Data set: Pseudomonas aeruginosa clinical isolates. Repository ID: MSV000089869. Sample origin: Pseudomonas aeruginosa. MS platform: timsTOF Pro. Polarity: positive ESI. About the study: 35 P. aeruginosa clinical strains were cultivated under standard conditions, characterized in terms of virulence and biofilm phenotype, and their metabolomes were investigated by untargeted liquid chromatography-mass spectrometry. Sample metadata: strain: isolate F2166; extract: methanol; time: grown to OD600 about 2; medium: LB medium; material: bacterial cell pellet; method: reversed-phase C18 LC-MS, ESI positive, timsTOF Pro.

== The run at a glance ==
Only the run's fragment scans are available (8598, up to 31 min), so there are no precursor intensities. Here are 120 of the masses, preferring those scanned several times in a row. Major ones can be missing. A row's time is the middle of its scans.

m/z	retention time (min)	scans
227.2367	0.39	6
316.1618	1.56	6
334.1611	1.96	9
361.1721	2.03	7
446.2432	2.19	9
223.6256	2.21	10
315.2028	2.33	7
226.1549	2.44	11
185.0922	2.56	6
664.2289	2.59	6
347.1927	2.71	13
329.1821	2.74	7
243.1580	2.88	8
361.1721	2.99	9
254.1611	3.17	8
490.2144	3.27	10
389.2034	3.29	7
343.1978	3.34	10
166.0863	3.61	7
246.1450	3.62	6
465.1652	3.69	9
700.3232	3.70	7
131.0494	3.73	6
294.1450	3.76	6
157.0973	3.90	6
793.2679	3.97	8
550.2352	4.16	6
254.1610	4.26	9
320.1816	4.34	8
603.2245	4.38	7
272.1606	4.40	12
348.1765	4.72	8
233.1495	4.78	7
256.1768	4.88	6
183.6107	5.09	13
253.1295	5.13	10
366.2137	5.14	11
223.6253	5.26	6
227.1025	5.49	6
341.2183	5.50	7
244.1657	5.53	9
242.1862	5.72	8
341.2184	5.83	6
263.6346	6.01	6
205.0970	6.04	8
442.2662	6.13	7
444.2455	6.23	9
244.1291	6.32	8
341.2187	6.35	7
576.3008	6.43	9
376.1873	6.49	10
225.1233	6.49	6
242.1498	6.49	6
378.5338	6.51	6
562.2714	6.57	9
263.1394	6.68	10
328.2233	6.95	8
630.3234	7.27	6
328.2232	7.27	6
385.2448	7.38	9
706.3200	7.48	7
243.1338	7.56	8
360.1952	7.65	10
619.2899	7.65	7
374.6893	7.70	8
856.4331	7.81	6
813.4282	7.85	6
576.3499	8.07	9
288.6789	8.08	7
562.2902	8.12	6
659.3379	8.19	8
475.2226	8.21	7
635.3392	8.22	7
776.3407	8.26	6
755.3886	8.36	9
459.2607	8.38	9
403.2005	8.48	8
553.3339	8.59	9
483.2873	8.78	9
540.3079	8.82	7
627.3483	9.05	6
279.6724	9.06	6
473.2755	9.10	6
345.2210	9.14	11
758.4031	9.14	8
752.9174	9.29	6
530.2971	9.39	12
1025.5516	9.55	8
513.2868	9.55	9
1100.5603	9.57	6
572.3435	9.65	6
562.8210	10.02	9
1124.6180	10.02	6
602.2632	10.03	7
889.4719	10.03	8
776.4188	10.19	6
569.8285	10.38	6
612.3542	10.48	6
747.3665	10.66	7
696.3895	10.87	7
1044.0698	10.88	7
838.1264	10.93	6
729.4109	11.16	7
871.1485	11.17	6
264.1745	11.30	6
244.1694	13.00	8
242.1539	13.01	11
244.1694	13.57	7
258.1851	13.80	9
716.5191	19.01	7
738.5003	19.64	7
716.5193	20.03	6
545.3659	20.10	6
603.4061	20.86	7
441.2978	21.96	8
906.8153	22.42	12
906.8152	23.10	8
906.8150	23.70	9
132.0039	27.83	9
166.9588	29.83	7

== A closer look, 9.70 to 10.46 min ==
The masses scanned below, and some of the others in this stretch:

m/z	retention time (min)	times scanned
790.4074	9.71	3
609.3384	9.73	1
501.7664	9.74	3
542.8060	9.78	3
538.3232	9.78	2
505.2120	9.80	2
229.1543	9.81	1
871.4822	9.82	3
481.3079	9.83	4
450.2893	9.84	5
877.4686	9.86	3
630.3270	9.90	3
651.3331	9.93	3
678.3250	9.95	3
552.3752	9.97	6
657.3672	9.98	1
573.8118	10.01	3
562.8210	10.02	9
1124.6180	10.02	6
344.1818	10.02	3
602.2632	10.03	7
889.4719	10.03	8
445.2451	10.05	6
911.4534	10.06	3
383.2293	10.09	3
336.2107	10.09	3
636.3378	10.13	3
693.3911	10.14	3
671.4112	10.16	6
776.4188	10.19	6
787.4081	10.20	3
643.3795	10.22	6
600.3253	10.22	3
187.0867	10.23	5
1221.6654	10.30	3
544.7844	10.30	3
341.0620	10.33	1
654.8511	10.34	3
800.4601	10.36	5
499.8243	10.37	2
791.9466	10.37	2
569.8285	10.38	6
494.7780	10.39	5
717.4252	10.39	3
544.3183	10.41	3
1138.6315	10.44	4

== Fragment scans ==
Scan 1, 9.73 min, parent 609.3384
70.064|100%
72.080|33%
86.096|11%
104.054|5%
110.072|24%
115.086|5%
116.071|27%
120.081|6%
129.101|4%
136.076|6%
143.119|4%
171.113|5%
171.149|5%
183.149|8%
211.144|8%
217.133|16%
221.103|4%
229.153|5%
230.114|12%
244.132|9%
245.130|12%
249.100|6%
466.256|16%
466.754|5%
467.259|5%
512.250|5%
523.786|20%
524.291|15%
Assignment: By mass alone: 171.149 C9H19N2O+, 171.113 C8H15N2O2+, 136.076 C8H10NO+, 120.081 C8H10N+, 116.071 C5H10NO2+, 86.096 C5H12N+, 72.080 C4H10N+. Formula: undetermined. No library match.

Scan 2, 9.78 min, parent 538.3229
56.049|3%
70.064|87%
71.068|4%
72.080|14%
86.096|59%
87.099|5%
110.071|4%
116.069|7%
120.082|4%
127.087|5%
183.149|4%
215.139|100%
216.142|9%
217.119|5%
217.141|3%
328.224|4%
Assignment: Likely formula C26H43N5O7 ([M+H]+, ion C26H44N5O7+). Estimated probability 0.95.
Peak assignments:
  328.224 C16H30N3O4+
  217.119 C9H17N2O4+
  215.139 C10H19N2O3+
  183.149 C10H19N2O+
  127.087 C6H11N2O+
  86.096 C5H12N+
  70.064 C4H8N+

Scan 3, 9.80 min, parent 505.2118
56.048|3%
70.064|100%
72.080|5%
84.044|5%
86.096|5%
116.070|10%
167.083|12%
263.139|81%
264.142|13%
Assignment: Composition C24H33N4O6S+; not identified further. Estimated probability 0.96. Class: Carboxylic acids and derivatives.
Peak assignments:
  263.139 C14H19N2O3+
  116.070 C5H10NO2+
  86.096 C5H12N+
  84.044 C4H6NO+
  72.080 C4H10N+
  70.064 C4H8N+

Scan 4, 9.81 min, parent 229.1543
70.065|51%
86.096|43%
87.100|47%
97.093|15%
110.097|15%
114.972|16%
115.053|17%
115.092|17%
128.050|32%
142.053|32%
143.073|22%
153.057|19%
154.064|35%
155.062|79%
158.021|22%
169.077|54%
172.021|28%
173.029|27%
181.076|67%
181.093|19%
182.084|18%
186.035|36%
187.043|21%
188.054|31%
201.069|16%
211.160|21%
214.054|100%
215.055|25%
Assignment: By mass alone: 110.097 C7H12N+, 70.065 C4H8N+. Commonly read as 70.065 (proline immonium), though other structures fit. Formula: undetermined. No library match.

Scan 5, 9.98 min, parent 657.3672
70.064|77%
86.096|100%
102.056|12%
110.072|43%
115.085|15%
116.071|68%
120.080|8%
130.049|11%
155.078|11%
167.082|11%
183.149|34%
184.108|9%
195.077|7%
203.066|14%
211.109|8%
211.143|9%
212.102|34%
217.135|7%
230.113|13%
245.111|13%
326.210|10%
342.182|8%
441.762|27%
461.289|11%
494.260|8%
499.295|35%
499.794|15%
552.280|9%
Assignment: By mass alone: 116.071 C5H10NO2+, 102.056 C4H8NO2+, 86.096 C5H12N+. Commonly read as 86.096 (leucine or isoleucine immonium), though other structures fit. Formula: undetermined. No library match.

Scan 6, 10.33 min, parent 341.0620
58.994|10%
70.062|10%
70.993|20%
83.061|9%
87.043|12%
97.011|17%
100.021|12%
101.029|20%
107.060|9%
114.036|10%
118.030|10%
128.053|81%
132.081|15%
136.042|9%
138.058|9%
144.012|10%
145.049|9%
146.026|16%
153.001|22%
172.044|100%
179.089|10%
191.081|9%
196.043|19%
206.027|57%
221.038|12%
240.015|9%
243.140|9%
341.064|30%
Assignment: Likely formula C14H16N2O4S2 ([M+H]+, ion C14H17N2O4S2+). Estimated probability 0.80.
Possible structures for C14H16N2O4S2 [M+H]+ (probability):
  Degraded cephaloridine, CC1=C(C(=O)O)NC(C(C=O)NC(=O)Cc2cccs2)SC1 (21%)
  CC1(C(=O)O)CSC(C2CSC(c3ccc(O)cc3O)=N2)N1 (in silico) (3%)
  other (76%)
Peak assignments:
  341.064 C14H17N2O4S2+ (precursor)
  240.015 C10H10NO2S2+
  221.038 C10H9N2O2S+
  206.027 C10H8NO2S+
  196.043 C9H10NO2S+
  191.081 C10H11N2O2+
  179.089 C11H15S+
  172.044 C7H10NO2S+
  153.001 C7H5O2S+
  146.026 C5H8NO2S+
  144.012 C5H6NO2S+
  138.058 C4H12NO2S+
  132.081 C9H10N+
  128.053 C6H10NS+
  107.060 C6H7N2+
  100.021 C4H6NS+
  97.011 C5H5S+
  83.061 C4H7N2+

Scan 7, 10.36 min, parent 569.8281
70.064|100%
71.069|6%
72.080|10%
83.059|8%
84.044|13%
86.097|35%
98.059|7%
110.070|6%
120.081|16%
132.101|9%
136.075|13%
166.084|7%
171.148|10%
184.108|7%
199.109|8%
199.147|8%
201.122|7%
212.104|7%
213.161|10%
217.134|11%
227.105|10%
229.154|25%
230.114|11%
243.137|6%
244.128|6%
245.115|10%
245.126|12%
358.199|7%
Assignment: By mass alone: 120.081 C8H10N+, 86.097 C5H12N+, 84.044 C4H6NO+, 70.064 C4H8N+. Commonly read as 120.081 (phenylalanine immonium), 86.097 (leucine or isoleucine immonium), 70.064 (proline immonium), though other structures fit. Formula: undetermined. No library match.

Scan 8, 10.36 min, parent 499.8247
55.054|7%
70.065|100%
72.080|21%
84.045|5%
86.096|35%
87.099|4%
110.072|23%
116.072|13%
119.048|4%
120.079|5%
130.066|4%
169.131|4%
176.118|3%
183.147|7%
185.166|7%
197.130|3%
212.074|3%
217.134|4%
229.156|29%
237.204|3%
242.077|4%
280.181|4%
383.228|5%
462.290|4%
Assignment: By mass alone: 86.096 C5H12N+, 72.080 C4H10N+, 70.065 C4H8N+, 55.054 C4H7+. Commonly read as 86.096 (leucine or isoleucine immonium), 70.065 (proline immonium), though other structures fit. Formula: undetermined. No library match.

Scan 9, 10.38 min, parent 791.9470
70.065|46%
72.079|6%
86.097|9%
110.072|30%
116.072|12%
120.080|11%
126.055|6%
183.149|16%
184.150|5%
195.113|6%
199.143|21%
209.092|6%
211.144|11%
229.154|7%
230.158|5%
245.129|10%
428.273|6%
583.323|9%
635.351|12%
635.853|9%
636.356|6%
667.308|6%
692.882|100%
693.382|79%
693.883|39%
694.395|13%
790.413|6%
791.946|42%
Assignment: By mass alone: 120.080 C8H10N+, 110.072 C5H8N3+, 86.097 C5H12N+, 70.065 C4H8N+. Commonly read as 110.072 (histidine immonium), 70.065 (proline immonium), though other structures fit. Formula: undetermined. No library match.

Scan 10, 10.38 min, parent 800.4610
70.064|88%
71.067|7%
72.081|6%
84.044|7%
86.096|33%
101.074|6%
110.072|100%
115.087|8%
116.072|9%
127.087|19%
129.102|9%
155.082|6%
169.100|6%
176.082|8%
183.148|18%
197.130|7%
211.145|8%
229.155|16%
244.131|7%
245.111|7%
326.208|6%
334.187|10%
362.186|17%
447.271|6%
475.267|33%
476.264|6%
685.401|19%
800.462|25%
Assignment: By mass alone: 155.082 C7H11N2O2+, 129.102 C6H13N2O+, 127.087 C6H11N2O+, 115.087 C5H11N2O+, 86.096 C5H12N+, 72.081 C4H10N+. Commonly read as 86.096 (leucine or isoleucine immonium), though other structures fit. Formula: undetermined. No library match.

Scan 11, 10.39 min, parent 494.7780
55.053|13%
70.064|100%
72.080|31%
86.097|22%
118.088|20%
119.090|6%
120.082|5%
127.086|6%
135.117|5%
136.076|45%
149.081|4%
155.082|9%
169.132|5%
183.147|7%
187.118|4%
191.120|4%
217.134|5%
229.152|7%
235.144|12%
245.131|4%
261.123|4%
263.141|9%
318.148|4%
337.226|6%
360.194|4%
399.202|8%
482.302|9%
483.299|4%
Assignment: By mass alone: 155.082 C7H11N2O2+, 136.076 C8H10NO+, 135.117 C10H15+, 86.097 C5H12N+, 72.080 C4H10N+. Commonly read as 136.076 (tyrosine immonium), 86.097 (leucine or isoleucine immonium), though other structures fit. Formula: undetermined. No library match.

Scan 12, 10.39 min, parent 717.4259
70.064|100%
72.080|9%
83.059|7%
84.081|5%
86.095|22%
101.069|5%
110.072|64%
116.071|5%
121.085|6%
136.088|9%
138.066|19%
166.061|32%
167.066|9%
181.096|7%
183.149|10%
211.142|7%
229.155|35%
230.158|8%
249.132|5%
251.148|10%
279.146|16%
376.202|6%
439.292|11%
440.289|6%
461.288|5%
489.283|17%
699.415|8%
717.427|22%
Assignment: Likely formula C35H56N8O8 ([M+H]+, ion C35H57N8O8+). A better scan would help confirm this. Estimated probability 0.80.
Peak assignments:
  717.427 C35H57N8O8+ (precursor)
  489.283 C24H37N6O5+
  376.202 C23H26N3O2+
  279.146 C13H19N4O3+
  251.148 C11H23O6+
  229.155 C11H21N2O3+
  183.149 C10H19N2O+
  166.061 C7H8N3O2+
  138.066 C6H8N3O+
  136.088 C7H10N3+
  121.085 C5H13O3+
  116.071 C5H10NO2+
  110.072 C5H8N3+
  84.081 C5H10N+
  72.080 C4H10N+
  70.064 C4H8N+

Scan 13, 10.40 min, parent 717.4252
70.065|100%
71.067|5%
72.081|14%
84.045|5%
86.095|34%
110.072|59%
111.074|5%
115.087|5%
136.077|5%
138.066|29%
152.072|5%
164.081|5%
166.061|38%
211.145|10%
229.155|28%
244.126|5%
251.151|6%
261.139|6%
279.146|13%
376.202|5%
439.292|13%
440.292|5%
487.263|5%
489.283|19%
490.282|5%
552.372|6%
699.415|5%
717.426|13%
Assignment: Likely formula C35H56N8O8 ([M+H]+, ion C35H57N8O8+). Estimated probability 0.83.
Peak assignments:
  717.426 C35H57N8O8+ (precursor)
  552.372 C23H50N7O8+
  490.282 C27H40NO7+
  489.283 C24H37N6O5+
  487.263 C19H35N8O7+
  440.292 C26H38N3O3+
  376.202 C23H26N3O2+
  279.146 C13H19N4O3+
  261.139 C18H17N2+
  251.151 C12H19N4O2+
  244.126 C5H18N5O6+
  229.155 C11H21N2O3+
  211.145 C11H19N2O2+
  166.061 C7H8N3O2+
  138.066 C6H8N3O+
  136.077 C8H10NO+
  115.087 C5H11N2O+
  110.072 C5H8N3+
  84.045 C4H6NO+
  72.081 C4H10N+
  70.065 C4H8N+

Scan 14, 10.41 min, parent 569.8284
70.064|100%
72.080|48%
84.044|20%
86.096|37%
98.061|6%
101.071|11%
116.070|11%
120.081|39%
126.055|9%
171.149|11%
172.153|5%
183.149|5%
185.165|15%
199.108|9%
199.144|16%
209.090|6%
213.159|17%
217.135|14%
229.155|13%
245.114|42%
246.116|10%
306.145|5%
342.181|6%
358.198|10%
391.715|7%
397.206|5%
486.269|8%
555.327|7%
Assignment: By mass alone: 126.055 C6H8NO2+, 120.081 C8H10N+, 116.070 C5H10NO2+, 101.071 C4H9N2O+, 98.061 C5H8NO+, 72.080 C4H10N+. Commonly read as 120.081 (phenylalanine immonium), though other structures fit. Formula: undetermined. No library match.

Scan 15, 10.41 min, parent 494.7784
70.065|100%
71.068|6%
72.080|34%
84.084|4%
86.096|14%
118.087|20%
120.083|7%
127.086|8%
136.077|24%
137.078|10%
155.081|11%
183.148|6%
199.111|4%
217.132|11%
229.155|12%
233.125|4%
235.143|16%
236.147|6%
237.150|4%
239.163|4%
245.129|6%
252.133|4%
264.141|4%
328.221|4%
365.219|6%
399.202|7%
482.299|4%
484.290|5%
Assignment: By mass alone: 136.077 C8H10NO+, 118.087 C5H12NO2+, 86.096 C5H12N+, 72.080 C4H10N+, 70.065 C4H8N+. Commonly read as 136.077 (tyrosine immonium), 70.065 (proline immonium), though other structures fit. Formula: undetermined. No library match.

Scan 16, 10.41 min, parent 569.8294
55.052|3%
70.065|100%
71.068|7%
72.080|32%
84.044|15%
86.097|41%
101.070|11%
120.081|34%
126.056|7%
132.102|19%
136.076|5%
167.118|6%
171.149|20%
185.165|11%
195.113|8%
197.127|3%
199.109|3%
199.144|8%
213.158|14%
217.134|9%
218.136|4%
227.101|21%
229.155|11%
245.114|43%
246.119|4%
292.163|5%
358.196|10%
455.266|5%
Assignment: By mass alone: 171.149 C9H19N2O+, 167.118 C9H15N2O+, 126.056 C6H8NO2+, 120.081 C8H10N+, 86.097 C5H12N+, 72.080 C4H10N+, 70.065 C4H8N+. Commonly read as 120.081 (phenylalanine immonium), 86.097 (leucine or isoleucine immonium), 70.065 (proline immonium), though other structures fit. Formula: undetermined. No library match.

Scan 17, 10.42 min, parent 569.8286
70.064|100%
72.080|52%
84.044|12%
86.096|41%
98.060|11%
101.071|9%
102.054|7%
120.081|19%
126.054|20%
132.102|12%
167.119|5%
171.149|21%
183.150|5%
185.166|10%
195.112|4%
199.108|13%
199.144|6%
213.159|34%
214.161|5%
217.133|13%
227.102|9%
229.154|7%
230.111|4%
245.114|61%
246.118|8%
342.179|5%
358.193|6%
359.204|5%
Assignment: By mass alone: 171.149 C9H19N2O+, 120.081 C8H10N+, 101.071 C4H9N2O+, 84.044 C4H6NO+, 72.080 C4H10N+. Commonly read as 120.081 (phenylalanine immonium), though other structures fit. Formula: undetermined. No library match.

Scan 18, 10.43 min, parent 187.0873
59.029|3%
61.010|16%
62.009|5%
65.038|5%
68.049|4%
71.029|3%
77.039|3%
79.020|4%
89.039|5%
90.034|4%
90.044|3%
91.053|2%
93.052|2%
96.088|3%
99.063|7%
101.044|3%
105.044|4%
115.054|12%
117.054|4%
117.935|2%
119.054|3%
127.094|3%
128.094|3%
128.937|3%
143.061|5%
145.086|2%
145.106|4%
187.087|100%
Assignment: Best ion formula, uncertain: C11H11N2O+. A better scan would help confirm this.

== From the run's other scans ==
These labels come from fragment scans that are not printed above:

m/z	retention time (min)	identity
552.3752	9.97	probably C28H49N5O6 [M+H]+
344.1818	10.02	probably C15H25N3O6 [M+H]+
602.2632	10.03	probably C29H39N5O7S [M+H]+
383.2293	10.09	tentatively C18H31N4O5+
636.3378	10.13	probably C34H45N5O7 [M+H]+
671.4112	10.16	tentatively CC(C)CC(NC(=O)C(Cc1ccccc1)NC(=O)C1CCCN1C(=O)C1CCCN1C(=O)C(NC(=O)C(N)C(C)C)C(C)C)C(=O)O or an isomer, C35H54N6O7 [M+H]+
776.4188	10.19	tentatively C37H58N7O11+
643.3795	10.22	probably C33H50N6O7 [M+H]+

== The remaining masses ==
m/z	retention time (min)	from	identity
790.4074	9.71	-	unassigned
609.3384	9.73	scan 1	unassigned
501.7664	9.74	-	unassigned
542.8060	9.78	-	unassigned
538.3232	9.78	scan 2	probably C26H43N5O7 [M+H]+
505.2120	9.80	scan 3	C24H33N4O6S+
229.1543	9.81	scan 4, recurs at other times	unassigned (perhaps background, or a peak's tail)
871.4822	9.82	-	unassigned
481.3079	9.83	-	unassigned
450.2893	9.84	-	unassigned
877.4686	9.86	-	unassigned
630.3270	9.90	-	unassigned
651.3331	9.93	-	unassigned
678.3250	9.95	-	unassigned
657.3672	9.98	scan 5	unassigned
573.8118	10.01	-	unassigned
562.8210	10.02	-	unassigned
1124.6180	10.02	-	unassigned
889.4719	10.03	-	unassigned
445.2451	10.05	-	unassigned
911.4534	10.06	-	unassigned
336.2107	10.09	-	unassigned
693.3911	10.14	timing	probably [M+Na]+ of the molecule that gives 671.4112 (C35H54N6O7)
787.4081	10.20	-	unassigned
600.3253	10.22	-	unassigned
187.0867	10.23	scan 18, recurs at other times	tentatively C11H11N2O+ (perhaps background, or a peak's tail)
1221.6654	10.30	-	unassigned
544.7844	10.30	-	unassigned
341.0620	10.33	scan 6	probably C14H16N2O4S2 [M+H]+
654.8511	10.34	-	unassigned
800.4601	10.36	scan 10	unassigned
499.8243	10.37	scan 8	unassigned
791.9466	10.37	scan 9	unassigned
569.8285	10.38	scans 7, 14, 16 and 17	unassigned
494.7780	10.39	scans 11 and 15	unassigned
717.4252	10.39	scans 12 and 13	probably C35H56N8O8 [M+H]+
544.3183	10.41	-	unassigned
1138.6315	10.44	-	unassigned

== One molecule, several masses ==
- At 10.16 min, 2 masses probably come from one molecule, tentatively CC(C)CC(NC(=O)C(Cc1ccccc1)NC(=O)C1CCCN1C(=O)C1CCCN1C(=O)C(NC(=O)C(N)C(C)C)C(C)C)C(=O)O or an isomer (C35H54N6O7): 671.4112 [M+H]+ and 693.3911 [M+Na]+.